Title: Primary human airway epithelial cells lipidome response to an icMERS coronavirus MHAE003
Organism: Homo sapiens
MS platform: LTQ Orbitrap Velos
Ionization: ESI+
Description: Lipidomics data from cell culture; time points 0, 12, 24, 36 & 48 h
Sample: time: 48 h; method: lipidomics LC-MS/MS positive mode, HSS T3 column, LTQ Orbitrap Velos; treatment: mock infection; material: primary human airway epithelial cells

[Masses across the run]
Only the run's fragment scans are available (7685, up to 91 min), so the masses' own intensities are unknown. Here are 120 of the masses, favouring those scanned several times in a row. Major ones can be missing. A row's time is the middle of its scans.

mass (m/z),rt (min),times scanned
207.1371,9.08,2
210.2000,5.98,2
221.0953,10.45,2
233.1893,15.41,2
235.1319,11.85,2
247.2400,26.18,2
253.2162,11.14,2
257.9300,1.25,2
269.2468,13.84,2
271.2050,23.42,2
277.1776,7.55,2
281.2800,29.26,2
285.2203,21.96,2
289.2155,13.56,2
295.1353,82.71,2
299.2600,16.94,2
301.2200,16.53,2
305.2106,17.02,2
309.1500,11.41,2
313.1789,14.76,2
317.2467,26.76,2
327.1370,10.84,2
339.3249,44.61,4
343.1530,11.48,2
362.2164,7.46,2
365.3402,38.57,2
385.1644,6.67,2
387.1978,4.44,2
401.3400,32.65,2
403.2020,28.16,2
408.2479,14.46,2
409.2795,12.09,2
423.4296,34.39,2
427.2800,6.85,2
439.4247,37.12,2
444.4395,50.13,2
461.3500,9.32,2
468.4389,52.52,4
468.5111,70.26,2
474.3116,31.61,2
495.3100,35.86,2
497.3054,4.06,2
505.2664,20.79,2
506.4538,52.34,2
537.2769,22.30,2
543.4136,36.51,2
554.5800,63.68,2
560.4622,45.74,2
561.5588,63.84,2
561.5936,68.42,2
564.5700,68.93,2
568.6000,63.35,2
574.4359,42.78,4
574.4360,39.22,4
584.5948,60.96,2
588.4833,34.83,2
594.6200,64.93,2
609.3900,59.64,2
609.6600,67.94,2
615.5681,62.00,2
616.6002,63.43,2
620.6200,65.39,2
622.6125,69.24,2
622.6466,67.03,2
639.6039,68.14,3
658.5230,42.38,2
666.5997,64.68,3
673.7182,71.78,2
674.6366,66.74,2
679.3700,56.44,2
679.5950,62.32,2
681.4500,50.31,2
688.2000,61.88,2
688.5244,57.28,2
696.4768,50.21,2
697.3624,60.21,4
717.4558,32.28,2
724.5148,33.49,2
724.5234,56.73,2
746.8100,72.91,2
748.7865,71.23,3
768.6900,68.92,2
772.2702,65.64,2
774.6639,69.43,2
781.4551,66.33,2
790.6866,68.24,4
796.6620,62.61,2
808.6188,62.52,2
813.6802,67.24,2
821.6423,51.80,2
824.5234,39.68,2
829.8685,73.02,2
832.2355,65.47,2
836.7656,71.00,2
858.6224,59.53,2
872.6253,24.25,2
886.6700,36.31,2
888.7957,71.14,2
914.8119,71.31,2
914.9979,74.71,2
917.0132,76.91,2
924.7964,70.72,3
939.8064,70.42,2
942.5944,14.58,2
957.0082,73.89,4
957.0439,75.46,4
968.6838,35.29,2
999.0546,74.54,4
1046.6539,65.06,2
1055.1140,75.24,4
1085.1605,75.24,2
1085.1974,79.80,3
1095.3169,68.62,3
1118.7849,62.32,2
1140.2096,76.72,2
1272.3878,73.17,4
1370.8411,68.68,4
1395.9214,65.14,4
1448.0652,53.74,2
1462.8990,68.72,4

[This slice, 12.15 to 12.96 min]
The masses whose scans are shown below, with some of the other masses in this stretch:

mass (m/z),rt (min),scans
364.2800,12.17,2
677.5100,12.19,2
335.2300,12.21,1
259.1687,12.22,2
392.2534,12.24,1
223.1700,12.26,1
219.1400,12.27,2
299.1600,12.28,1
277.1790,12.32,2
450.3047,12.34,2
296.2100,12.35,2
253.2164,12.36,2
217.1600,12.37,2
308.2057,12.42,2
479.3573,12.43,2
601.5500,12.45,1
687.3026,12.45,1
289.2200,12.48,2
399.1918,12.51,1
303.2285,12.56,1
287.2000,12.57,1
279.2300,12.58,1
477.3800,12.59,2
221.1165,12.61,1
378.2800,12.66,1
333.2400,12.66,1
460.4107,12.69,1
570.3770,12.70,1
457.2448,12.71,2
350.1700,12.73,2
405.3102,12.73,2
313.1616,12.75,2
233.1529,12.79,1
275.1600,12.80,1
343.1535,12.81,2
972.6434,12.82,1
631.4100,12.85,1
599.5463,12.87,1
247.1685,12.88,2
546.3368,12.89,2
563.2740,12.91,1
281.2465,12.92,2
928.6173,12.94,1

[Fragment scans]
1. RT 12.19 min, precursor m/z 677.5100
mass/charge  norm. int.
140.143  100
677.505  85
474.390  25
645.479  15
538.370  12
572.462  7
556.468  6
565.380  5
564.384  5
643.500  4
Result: Ion formula probably C37H74O8P+. This scan alone may not settle the call.

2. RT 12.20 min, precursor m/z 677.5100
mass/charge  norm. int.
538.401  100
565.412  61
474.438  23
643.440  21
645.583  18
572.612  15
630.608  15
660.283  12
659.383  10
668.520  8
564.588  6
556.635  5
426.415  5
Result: Ion formula probably C37H74O8P+. This scan alone may not settle the call. Some main peaks are unassigned, so the spectrum may be mixed.

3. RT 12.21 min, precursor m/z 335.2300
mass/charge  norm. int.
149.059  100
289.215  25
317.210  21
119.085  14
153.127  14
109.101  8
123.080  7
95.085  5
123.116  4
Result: Small ions: 119.085 C9H11+, 109.101 C8H13+, 95.085 C7H11+. Formula candidates: C19H31N2O3+ 0.19. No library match.

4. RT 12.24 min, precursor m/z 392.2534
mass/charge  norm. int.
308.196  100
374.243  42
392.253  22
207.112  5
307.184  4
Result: Ion C21H34N3O4+, likely [M+H]+ of C21H33N3O4; structure open. Likely class: Benzene and substituted derivatives.
Structure candidates for C21H33N3O4 [M+H]+, most likely first:
CC(C)(C)C(=O)Nc1cc(NC(=O)C(C)(C)C)c(O)c(NC(=O)C(C)(C)C)c1 (in silico) (4%)
CC(C)CC(=O)Nc1cc(NC(=O)CC(C)C)c(O)c(NC(=O)CC(C)C)c1 (in silico) (4%)
CCCCC(=O)Nc1cc(NC(=O)CCCC)c(O)c(NC(=O)CCCC)c1 (in silico) (3%)
something else (89%)
Fragment ions:
392.253: precursor
374.243: C21H32N3O3+ loss of H2O
308.196: C16H26N3O3+ loss of C5H8O
207.112: C11H15N2O2+ loss of C10H19NO2

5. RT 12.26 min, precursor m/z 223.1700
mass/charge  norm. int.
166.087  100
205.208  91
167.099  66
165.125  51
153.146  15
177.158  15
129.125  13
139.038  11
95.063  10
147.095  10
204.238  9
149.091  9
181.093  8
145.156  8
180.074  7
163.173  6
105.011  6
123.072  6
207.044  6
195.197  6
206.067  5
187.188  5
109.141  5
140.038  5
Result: Ion formula probably C14H23O2+. This scan alone may not settle the call. Some main peaks are unassigned, so the spectrum may be mixed.

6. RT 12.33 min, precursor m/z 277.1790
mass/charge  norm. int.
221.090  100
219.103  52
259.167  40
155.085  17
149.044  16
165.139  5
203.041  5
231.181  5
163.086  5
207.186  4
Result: Ion formula C17H25O3+; adduct and structure open. This scan alone may not settle the call. Some main peaks are unassigned, so the spectrum may be mixed.

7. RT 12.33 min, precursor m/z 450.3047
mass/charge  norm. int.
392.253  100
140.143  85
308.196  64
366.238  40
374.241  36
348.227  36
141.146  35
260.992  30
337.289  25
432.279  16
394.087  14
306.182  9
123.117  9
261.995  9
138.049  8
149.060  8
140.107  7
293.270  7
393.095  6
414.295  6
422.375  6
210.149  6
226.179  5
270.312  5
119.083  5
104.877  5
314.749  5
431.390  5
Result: Ion formula probably C23H40N5O4+.
Fragment ions:
392.253: C21H34N3O4+ loss of C2H6N2
374.241: C21H32N3O3+ loss of C2H8N2O
366.238: C19H32N3O4+ loss of C4H8N2
348.227: C19H30N3O3+ loss of C4H10N2O
308.196: C16H26N3O3+ loss of C7H14N2O
293.270: C17H33N4+ loss of C6H7NO4
226.179: C13H24NO2+
210.149: C12H20NO2+
149.060: C9H9O2+
140.143: C9H18N+
140.107: C8H14NO+
123.117: C9H15+

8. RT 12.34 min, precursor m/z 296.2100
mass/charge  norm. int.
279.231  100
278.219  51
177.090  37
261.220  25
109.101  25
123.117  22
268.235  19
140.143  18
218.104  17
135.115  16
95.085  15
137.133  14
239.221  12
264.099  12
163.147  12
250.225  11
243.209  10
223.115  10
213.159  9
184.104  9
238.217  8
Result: Small ions: 163.147 C12H19+, 140.143 C9H18N+, 137.133 C10H17+, 123.117 C9H15+, 109.101 C8H13+, 95.085 C7H11+. No confident formula. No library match.

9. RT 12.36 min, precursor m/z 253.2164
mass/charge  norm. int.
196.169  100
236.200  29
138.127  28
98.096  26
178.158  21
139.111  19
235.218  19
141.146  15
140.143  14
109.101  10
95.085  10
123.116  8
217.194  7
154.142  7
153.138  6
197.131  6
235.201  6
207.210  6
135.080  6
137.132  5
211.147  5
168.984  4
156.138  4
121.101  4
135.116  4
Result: Ion formula probably C16H29O2+. The call may need more than this one scan.

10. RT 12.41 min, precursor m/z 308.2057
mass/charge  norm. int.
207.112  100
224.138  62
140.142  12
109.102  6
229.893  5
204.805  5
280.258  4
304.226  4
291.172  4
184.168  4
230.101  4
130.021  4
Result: Small ions: 140.142 C9H18N+, 109.102 C8H13+. No confident formula. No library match.

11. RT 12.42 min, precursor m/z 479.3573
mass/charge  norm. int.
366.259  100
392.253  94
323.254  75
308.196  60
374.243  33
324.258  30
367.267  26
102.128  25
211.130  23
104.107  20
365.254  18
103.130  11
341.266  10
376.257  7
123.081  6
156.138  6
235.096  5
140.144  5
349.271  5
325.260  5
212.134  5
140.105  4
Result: Small ions: 156.138 C9H18NO+, 123.081 C8H11O+, 104.107 C5H14NO+, 102.128 C6H16N+. Often a marker: 104.107 (choline); isomers are possible. No confident formula. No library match.

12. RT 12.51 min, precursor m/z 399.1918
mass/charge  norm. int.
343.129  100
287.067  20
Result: Precursor loses C4H8 to 343.129. Formula candidates: C20H32O6P+ 0.40. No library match.

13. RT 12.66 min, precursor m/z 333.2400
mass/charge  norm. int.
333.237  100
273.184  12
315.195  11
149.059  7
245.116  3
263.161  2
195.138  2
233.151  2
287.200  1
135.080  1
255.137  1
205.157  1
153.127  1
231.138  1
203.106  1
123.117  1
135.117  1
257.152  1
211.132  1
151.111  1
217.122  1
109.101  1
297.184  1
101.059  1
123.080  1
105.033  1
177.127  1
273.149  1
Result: Precursor loses C2H6O to 287.200. Small ions: 135.117 C10H15+, 123.117 C9H15+, 109.101 C8H13+. No confident formula. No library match.

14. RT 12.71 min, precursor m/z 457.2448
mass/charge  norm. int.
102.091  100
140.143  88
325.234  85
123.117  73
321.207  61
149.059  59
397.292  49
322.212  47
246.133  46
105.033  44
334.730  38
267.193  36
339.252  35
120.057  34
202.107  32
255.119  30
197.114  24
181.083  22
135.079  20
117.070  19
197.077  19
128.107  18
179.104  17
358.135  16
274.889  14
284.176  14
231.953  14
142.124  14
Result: Small ions: 140.143 C9H18N+, 128.107 C7H14NO+, 123.117 C9H15+, 117.070 C9H9+. No confident formula. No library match.

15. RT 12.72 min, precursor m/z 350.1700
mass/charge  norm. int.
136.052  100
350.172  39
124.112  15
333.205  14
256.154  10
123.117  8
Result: Small ions: 124.112 C8H14N+, 123.117 C9H15+. Formula candidates: C17H24N3O5+ 0.42. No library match.

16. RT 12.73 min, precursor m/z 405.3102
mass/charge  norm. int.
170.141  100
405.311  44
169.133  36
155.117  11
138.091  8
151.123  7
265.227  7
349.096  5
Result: Small ions: 151.123 C9H15N2+. Formula candidates: C24H41N2O3+ 0.29. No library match.

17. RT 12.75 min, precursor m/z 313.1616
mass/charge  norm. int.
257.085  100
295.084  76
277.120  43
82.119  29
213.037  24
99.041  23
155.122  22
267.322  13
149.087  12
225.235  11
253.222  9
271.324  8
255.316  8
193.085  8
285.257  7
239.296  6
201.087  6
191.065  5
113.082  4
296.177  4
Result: Ion formula probably C14H26NaO6+. This scan alone may not settle the call. Some main peaks are unassigned, so the spectrum may be mixed.

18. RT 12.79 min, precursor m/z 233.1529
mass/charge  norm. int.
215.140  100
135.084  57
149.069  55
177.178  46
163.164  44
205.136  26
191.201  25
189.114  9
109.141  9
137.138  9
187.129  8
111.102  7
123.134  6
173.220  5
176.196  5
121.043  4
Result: Ion C15H21O2+, likely [M+H]+ of C15H20O2; structure open. Some main peaks are unassigned, so the spectrum may be mixed.

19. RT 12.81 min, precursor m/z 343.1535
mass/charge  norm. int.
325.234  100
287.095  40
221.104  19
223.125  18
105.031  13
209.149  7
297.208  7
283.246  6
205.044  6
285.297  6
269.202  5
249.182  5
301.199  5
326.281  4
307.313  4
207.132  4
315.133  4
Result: Ion formula probably C20H23O5+. This scan alone may not settle the call. Some main peaks are unassigned, so the spectrum may be mixed.

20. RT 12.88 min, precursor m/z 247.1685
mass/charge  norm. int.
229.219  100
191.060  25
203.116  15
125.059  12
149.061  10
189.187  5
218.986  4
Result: Ion formula C16H23O2+; adduct and structure open. This scan alone may not settle the call. Some main peaks are unassigned, so the spectrum may be mixed.

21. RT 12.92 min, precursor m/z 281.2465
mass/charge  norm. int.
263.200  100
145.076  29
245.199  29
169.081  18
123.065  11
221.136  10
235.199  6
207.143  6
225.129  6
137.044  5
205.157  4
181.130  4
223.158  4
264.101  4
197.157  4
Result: Ion formula probably C18H33O2+. This scan alone may not settle the call. Some main peaks are unassigned, so the spectrum may be mixed.

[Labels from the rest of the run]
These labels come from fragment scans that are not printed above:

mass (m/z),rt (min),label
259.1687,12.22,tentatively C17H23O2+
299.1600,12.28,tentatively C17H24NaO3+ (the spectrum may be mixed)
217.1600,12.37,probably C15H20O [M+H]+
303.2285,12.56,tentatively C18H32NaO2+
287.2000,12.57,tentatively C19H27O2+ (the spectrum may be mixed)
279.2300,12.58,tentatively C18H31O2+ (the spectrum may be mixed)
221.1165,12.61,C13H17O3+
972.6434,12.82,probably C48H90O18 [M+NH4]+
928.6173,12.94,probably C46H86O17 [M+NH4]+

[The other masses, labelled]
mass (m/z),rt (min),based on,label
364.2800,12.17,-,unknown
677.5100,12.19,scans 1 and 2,tentatively C37H74O8P+
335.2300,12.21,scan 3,unknown
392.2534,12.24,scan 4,probably C21H33N3O4 [M+H]+
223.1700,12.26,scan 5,tentatively C14H23O2+ (the spectrum may be mixed)
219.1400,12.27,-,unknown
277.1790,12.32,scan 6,probably C17H25O3+ (the spectrum may be mixed)
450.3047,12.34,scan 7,tentatively C23H40N5O4+
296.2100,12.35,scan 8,unknown
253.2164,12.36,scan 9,tentatively C16H29O2+
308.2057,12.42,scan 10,unknown
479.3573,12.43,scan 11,unknown
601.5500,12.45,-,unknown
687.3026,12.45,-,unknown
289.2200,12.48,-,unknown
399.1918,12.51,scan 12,unknown
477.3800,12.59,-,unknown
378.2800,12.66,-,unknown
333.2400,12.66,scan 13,unknown
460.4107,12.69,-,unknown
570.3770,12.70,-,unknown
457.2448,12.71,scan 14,unknown
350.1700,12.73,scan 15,unknown
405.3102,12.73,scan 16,unknown
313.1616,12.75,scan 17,tentatively C14H26NaO6+ (the spectrum may be mixed)
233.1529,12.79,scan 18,probably C15H20O2 [M+H]+ (the spectrum may be mixed)
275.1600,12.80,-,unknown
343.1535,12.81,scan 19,tentatively C20H23O5+ (the spectrum may be mixed)
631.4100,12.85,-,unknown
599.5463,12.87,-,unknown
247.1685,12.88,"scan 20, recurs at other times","probably C16H23O2+ (the spectrum may be mixed) (perhaps background, or a peak's tail)"
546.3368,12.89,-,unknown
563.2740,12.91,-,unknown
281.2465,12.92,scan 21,tentatively C18H33O2+ (the spectrum may be mixed)